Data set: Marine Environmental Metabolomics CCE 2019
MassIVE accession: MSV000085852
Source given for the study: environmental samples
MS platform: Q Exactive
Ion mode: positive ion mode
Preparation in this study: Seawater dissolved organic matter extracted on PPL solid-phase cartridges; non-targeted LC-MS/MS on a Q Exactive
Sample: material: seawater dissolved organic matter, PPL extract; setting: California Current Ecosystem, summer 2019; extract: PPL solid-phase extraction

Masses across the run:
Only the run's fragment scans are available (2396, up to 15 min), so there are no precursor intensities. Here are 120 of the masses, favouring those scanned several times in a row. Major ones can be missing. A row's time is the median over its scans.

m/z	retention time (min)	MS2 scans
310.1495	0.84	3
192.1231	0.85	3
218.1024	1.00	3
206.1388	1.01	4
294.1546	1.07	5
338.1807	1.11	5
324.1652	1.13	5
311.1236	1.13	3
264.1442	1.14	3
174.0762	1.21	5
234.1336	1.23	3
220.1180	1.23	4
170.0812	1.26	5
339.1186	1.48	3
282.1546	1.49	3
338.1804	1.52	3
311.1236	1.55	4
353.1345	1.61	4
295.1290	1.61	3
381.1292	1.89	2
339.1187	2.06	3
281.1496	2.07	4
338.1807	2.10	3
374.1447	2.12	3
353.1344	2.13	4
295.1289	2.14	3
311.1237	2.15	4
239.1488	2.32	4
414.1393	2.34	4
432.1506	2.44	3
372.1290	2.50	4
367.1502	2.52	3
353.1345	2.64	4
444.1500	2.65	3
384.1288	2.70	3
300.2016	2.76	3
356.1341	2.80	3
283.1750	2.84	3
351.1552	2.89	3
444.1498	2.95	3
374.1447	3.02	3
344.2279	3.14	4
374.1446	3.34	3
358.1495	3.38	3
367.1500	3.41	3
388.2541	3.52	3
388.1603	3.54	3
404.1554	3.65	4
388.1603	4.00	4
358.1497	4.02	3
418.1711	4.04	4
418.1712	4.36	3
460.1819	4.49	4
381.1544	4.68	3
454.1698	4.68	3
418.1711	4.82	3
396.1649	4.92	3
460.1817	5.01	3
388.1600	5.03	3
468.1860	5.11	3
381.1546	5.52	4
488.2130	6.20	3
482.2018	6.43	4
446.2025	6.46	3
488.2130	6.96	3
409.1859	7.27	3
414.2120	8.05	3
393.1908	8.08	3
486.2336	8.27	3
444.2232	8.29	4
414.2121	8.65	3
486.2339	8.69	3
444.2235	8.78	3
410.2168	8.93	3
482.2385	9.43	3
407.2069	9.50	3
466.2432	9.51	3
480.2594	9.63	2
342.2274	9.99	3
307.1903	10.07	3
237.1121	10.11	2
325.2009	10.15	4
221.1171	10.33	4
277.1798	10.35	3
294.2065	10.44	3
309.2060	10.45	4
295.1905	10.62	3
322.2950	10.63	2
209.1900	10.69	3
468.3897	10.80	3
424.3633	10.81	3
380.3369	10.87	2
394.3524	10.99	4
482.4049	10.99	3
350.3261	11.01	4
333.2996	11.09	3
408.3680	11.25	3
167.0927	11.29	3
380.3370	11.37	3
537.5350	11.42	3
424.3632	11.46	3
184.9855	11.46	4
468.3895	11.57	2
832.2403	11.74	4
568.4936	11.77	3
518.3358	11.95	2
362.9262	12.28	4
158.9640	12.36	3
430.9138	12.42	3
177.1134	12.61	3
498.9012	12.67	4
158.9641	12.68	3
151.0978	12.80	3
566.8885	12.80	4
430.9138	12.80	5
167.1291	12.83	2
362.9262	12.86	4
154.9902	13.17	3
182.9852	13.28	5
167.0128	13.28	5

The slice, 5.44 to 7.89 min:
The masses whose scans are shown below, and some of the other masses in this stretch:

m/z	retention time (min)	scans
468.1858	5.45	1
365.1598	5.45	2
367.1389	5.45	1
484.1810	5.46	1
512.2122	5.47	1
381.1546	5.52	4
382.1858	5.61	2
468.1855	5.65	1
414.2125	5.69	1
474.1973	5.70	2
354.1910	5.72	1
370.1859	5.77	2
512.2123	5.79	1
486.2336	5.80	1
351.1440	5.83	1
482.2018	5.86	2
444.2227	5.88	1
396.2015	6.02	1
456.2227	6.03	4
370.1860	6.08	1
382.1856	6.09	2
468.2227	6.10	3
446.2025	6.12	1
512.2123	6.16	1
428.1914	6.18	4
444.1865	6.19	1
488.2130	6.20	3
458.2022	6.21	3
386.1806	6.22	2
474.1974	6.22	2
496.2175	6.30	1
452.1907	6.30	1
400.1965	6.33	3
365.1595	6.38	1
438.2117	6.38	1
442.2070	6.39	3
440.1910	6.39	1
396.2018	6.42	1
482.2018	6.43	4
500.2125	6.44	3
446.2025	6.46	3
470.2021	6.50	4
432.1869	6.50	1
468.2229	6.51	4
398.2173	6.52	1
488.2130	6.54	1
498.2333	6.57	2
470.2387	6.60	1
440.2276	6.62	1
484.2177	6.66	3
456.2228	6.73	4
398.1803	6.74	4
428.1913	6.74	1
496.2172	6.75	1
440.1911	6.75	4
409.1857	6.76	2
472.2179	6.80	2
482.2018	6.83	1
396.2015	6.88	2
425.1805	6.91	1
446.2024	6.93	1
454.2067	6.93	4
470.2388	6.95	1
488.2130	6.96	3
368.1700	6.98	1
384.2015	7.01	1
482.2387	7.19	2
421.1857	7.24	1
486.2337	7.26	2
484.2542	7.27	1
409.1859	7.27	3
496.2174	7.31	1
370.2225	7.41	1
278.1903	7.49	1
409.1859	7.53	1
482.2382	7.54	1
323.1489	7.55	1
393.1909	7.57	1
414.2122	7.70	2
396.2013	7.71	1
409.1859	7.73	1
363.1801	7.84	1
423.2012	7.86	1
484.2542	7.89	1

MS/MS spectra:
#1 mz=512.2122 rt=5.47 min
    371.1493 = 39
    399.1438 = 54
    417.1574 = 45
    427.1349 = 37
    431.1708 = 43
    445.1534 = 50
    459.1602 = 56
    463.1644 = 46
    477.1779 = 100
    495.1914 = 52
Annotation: Composition C24H34NO11+; not identified further.
Peaks:
  371.1493 C21H23O6+
  399.1438 C22H23O7+
  417.1574 C22H25O8+
  431.1708 C23H27O8+
  477.1779 C24H29O10+ loss of H2O + NH3

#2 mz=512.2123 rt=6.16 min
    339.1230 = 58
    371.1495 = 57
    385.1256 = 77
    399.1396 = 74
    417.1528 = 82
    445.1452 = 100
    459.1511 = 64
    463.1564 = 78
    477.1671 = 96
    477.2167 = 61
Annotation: Composition C24H34NO11+; not identified further. A better scan would help confirm this.

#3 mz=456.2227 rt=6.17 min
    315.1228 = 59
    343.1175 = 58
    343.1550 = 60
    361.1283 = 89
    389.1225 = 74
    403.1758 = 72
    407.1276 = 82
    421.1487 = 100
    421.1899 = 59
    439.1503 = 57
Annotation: C22H34NO9+; most likely C22H30O9 as [M+NH4]+. No structure assigned.

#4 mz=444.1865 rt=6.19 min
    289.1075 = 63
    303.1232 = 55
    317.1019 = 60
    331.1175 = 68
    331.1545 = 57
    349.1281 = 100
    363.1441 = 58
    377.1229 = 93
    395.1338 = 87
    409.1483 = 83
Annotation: C20H30NO10+; most likely C20H26O10 as [M+NH4]+. No structure assigned.
Peaks:
  303.1232 C17H19O5+
  317.1019 C17H17O6+
  331.1545 C19H23O5+
  363.1441 C19H23O7+
  395.1338 C19H23O9+

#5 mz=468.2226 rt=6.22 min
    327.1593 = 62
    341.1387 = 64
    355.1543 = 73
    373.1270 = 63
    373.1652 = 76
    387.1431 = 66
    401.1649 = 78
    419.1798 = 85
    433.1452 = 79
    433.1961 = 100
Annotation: C23H34NO9+; most likely C23H30O9 as [M+NH4]+. No structure assigned.

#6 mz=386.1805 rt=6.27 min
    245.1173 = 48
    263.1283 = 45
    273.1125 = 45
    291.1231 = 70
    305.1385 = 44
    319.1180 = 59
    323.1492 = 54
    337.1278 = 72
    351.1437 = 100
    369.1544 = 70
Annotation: C18H28NO8+; most likely C18H24O8 as [M+NH4]+. No structure assigned.
Peaks:
  245.1173 C15H17O3+
  263.1283 C15H19O4+ loss of C3H9NO4
  273.1125 C16H17O4+
  291.1231 C16H19O5+
  305.1385 C17H21O5+
  319.1180 C17H19O6+
  323.1492 C17H23O6+ loss of CH5NO2
  369.1544 C18H25O8+ loss of NH3

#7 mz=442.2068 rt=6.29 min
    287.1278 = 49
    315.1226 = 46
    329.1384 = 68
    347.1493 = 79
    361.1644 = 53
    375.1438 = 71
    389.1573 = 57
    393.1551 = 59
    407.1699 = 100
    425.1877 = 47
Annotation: C21H32NO9+; most likely C21H28O9 as [M+NH4]+. No structure assigned.

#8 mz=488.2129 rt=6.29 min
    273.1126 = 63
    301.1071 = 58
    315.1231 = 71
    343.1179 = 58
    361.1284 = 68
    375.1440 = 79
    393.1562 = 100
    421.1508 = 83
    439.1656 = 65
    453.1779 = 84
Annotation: C22H34NO11+; most likely C22H30O11 as [M+NH4]+. No structure assigned.

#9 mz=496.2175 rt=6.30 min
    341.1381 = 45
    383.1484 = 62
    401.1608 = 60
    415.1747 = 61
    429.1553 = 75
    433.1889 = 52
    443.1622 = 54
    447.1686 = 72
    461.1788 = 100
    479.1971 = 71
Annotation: Composition C24H34NO10+; not identified further.

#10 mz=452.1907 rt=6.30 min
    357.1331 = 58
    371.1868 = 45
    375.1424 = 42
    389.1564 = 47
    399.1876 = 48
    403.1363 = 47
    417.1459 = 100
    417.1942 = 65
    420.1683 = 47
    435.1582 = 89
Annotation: Composition C22H30NO9+; not identified further.

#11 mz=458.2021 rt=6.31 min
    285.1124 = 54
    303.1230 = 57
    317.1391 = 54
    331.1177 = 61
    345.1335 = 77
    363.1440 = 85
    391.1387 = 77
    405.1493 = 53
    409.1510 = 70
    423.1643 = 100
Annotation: C21H32NO10+; most likely C21H28O10 as [M+NH4]+. No structure assigned.
Peaks:
  317.1391 C18H21O5+
  331.1177 C18H19O6+
  345.1335 C19H21O6+
  363.1440 C19H23O7+
  391.1387 C20H23O8+
  409.1510 C20H25O9+

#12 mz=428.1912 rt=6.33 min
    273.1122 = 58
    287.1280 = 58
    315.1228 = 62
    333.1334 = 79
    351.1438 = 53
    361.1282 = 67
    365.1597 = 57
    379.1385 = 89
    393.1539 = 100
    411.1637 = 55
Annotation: C20H30NO9+; most likely C20H26O9 as [M+NH4]+. No structure assigned.
Peaks:
  287.1280 C17H19O4+
  315.1228 C18H19O5+
  333.1334 C18H21O6+
  351.1438 C18H23O7+ loss of C2H7NO2
  361.1282 C19H21O7+
  365.1597 C19H25O7+ loss of CH5NO2

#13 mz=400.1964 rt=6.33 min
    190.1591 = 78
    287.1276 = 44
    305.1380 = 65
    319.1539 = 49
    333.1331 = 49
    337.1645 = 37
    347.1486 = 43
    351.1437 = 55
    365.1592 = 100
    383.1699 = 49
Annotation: Composition C19H30NO8+; not identified further.

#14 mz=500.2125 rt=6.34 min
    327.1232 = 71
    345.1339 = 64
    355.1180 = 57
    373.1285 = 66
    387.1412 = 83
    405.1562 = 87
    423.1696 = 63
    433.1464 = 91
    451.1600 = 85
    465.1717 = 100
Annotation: Composition C23H34NO11+; not identified further.

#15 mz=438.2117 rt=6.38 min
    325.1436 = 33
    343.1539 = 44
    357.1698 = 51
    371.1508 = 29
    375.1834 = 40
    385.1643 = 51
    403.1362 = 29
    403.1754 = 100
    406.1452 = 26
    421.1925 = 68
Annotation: C22H32NO8+; most likely C22H28O8 as [M+NH4]+. No structure assigned.

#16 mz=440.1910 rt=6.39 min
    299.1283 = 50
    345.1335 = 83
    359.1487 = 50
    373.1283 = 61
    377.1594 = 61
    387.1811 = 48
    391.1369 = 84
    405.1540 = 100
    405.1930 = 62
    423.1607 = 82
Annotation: C21H30NO9+; most likely C21H26O9 as [M+NH4]+. No structure assigned.

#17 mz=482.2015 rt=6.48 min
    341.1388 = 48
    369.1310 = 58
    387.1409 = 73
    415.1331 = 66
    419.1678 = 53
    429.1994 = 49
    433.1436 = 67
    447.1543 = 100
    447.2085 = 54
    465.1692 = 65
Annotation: Composition C23H32NO10+; not identified further.

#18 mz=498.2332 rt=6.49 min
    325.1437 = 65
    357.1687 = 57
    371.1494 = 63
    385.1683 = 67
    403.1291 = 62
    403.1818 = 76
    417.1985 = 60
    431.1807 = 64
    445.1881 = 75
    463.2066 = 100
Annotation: Composition C24H36NO10+; not identified further. A better scan would help confirm this.

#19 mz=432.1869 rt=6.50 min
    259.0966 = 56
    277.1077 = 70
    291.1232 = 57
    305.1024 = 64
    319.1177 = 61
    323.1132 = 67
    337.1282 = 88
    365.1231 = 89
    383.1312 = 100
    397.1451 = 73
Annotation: C19H30NO10+; most likely C19H26O10 as [M+NH4]+. No structure assigned.
Peaks:
  291.1232 C16H19O5+
  305.1024 C16H17O6+
  319.1177 C17H19O6+
  323.1132 C16H19O7+
  337.1282 C17H21O7+
  365.1231 C18H21O8+

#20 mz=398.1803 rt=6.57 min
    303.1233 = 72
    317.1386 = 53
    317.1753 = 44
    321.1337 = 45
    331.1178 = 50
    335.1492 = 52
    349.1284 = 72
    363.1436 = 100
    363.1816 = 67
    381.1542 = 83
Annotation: C19H28NO8+; most likely C19H24O8 as [M+NH4]+. No structure assigned.
Peaks:
  303.1233 C17H19O5+
  317.1386 C18H21O5+
  321.1337 C17H21O6+ loss of C2H7NO2
  331.1178 C18H19O6+
  335.1492 C18H23O6+ loss of CH5NO2
  349.1284 C18H21O7+

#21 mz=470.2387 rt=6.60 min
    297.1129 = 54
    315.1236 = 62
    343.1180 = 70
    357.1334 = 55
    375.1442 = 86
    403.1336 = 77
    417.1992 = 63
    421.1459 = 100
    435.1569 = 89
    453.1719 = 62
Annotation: C23H36NO9+; most likely C23H32O9 as [M+NH4]+. No structure assigned. Some main peaks are unassigned, so the spectrum may be mixed.

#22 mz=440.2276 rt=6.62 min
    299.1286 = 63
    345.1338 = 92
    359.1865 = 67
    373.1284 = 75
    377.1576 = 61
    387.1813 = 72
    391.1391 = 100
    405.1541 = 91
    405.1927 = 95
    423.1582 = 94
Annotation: C22H34NO8+; most likely C22H30O8 as [M+NH4]+. No structure assigned.

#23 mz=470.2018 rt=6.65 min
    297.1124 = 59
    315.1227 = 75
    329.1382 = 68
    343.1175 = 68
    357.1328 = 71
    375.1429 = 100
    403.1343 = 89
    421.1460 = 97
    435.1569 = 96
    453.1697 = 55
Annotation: Composition C22H32NO10+; not identified further.

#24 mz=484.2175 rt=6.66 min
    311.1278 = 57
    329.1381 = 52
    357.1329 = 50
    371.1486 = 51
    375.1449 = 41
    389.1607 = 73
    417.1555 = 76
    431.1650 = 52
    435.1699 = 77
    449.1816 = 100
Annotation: C23H34NO10+; most likely C23H30O10 as [M+NH4]+. No structure assigned.

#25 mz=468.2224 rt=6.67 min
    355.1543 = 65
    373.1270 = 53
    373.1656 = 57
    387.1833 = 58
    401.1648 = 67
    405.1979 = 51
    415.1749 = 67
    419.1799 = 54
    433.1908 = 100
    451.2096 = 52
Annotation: C23H34NO9+; most likely C23H30O9 as [M+NH4]+. No structure assigned.

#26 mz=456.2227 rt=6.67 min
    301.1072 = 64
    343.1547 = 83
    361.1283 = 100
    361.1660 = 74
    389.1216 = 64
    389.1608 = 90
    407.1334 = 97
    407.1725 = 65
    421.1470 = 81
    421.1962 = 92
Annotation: C22H34NO9+; most likely C22H30O9 as [M+NH4]+. No structure assigned.

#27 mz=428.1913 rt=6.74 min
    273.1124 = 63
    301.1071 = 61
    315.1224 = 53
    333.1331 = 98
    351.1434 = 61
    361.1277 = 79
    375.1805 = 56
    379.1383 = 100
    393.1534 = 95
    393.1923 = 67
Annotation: C20H30NO9+; most likely C20H26O9 as [M+NH4]+. No structure assigned.

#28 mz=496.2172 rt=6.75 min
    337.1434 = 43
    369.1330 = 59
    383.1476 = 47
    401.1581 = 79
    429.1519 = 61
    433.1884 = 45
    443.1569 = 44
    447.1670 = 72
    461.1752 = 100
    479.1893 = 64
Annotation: Composition C24H34NO10+; not identified further.
Peaks:
  337.1434 C21H21O4+
  433.1884 C23H29O8+ loss of CH5NO2
  447.1670 C23H27O9+

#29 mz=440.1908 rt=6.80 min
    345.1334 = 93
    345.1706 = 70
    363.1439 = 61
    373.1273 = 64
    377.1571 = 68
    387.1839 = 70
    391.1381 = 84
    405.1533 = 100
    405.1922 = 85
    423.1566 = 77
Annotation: C21H30NO9+; most likely C21H26O9 as [M+NH4]+. No structure assigned.

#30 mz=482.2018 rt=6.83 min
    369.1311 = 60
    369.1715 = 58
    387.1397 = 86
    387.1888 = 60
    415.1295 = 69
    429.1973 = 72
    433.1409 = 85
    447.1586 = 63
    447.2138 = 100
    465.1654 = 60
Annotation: Composition C23H32NO10+; not identified further.

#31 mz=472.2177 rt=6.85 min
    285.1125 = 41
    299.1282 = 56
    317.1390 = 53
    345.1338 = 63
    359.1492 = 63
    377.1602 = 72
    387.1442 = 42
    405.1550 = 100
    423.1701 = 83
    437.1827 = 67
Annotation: C22H34NO10+; most likely C22H30O10 as [M+NH4]+. No structure assigned.

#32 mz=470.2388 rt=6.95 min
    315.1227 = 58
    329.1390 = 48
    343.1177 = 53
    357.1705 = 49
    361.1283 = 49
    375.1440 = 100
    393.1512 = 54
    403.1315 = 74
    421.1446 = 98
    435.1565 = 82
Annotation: C23H36NO9+; most likely C23H32O9 as [M+NH4]+. No structure assigned.

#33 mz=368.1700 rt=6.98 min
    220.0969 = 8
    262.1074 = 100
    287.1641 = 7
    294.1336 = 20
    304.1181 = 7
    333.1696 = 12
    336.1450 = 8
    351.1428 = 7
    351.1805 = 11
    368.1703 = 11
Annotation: Ion formula probably C18H26NO7+.
Peaks:
  220.0969 C12H14NO3+ loss of C6H12O4
  262.1074 C14H16NO4+ loss of C4H10O3
  294.1336 C15H20NO5+ loss of C3H6O2
  304.1181 C16H18NO5+
  336.1450 C17H22NO6+ loss of CH4O
  368.1703 C18H26NO7+ precursor

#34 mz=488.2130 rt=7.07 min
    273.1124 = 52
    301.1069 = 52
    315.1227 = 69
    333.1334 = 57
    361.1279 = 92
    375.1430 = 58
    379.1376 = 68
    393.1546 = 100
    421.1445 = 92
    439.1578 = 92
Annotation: C22H34NO11+; most likely C22H30O11 as [M+NH4]+. No structure assigned.

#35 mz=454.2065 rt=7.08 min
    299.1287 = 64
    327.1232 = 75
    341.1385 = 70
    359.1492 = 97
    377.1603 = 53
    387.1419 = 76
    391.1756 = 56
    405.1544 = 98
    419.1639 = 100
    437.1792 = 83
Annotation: Composition C22H32NO9+; not identified further.
Peaks:
  327.1232 C19H19O5+
  341.1385 C20H21O5+
  359.1492 C20H23O6+
  377.1603 C20H25O7+ loss of C2H7NO2
  391.1756 C21H27O7+ loss of CH5NO2
  405.1544 C21H25O8+

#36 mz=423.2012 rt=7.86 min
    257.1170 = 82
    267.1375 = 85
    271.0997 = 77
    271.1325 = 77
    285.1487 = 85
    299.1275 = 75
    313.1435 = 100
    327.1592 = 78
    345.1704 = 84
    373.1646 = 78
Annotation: C22H31O8+; most likely C22H30O8 as [M+H]+. No structure assigned.
Peaks:
  285.1487 C18H21O3+ loss of C4H10O5
  313.1435 C19H21O4+
  327.1592 C20H23O4+
  345.1704 C20H25O5+ loss of C2H6O3
  373.1646 C21H25O6+

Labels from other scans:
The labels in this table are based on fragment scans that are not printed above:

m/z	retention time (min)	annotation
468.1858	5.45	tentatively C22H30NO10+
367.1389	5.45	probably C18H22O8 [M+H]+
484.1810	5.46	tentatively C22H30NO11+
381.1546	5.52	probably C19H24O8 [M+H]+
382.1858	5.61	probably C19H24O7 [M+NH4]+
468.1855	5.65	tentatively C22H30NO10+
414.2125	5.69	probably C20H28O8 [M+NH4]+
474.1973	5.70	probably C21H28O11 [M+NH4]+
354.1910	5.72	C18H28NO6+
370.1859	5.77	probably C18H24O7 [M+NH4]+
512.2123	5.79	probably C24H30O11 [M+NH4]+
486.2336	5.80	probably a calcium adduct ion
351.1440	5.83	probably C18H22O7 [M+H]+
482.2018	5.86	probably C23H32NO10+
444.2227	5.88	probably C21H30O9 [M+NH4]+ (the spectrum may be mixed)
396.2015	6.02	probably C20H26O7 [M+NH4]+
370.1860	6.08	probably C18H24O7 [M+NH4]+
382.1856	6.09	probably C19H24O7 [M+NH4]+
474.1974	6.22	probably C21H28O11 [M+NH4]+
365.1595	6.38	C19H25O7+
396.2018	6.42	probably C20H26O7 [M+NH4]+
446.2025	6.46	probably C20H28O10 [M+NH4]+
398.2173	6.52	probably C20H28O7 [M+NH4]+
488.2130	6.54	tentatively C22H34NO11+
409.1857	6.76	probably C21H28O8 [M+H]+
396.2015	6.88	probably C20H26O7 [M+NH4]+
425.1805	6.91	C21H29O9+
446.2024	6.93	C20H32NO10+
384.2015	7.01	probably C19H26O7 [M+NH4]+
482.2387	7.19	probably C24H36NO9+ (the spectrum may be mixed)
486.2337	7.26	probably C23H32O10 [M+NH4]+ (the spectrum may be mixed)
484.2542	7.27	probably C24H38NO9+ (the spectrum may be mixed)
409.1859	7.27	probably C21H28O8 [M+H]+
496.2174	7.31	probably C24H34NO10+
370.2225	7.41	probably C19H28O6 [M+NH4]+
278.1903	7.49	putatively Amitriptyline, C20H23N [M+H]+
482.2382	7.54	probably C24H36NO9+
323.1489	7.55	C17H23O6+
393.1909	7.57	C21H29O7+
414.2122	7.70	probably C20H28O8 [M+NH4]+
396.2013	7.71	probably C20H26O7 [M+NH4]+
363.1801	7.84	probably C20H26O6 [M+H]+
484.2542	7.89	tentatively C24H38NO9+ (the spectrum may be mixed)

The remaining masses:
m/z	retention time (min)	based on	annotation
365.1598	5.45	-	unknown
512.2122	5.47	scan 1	C24H34NO11+
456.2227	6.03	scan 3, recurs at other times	probably C22H30O9 [M+NH4]+ (perhaps background, or a peak's tail)
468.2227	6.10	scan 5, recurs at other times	probably C23H30O9 [M+NH4]+ (perhaps background, or a peak's tail)
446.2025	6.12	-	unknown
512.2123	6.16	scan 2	probably C24H34NO11+
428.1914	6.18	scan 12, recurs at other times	probably C20H26O9 [M+NH4]+ (perhaps background, or a peak's tail)
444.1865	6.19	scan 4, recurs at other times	probably C20H26O10 [M+NH4]+ (perhaps background, or a peak's tail)
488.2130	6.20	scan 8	probably C22H30O11 [M+NH4]+
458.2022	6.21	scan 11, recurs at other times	probably C21H28O10 [M+NH4]+ (perhaps background, or a peak's tail)
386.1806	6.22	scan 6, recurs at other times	probably C18H24O8 [M+NH4]+ (perhaps background, or a peak's tail)
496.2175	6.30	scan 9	probably C24H34NO10+
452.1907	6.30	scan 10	probably C22H30NO9+
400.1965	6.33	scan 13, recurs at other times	probably C19H30NO8+ (perhaps background, or a peak's tail)
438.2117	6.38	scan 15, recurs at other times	probably C22H28O8 [M+NH4]+ (perhaps background, or a peak's tail)
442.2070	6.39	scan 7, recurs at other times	probably C21H28O9 [M+NH4]+ (perhaps background, or a peak's tail)
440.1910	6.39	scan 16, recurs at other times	probably C21H26O9 [M+NH4]+ (perhaps background, or a peak's tail)
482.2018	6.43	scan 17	probably C23H32NO10+
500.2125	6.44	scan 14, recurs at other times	probably C23H34NO11+ (perhaps background, or a peak's tail)
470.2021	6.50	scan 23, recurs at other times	probably C22H32NO10+ (perhaps background, or a peak's tail)
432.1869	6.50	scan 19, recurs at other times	probably C19H26O10 [M+NH4]+ (perhaps background, or a peak's tail)
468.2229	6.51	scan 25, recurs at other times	probably C23H30O9 [M+NH4]+ (perhaps background, or a peak's tail)
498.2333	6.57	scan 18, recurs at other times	probably C24H36NO10+ (perhaps background, or a peak's tail)
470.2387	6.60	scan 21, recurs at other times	probably C23H32O9 [M+NH4]+ (the spectrum may be mixed) (perhaps background, or a peak's tail)
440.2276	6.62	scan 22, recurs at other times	probably C22H30O8 [M+NH4]+ (perhaps background, or a peak's tail)
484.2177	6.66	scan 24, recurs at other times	probably C23H30O10 [M+NH4]+ (perhaps background, or a peak's tail)
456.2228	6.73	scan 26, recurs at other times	probably C22H30O9 [M+NH4]+ (perhaps background, or a peak's tail)
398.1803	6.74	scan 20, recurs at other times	probably C19H24O8 [M+NH4]+ (perhaps background, or a peak's tail)
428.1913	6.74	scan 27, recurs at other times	probably C20H26O9 [M+NH4]+ (perhaps background, or a peak's tail)
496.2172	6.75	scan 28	C24H34NO10+
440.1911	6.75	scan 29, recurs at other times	probably C21H26O9 [M+NH4]+ (perhaps background, or a peak's tail)
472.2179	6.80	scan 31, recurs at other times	probably C22H30O10 [M+NH4]+ (perhaps background, or a peak's tail)
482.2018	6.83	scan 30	probably C23H32NO10+
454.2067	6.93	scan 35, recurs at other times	C22H32NO9+ (perhaps background, or a peak's tail)
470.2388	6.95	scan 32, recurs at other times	probably C23H32O9 [M+NH4]+ (perhaps background, or a peak's tail)
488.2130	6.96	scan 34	probably C22H30O11 [M+NH4]+
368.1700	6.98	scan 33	tentatively C18H26NO7+
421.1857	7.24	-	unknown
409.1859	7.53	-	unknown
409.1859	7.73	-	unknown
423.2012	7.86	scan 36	probably C22H30O8 [M+H]+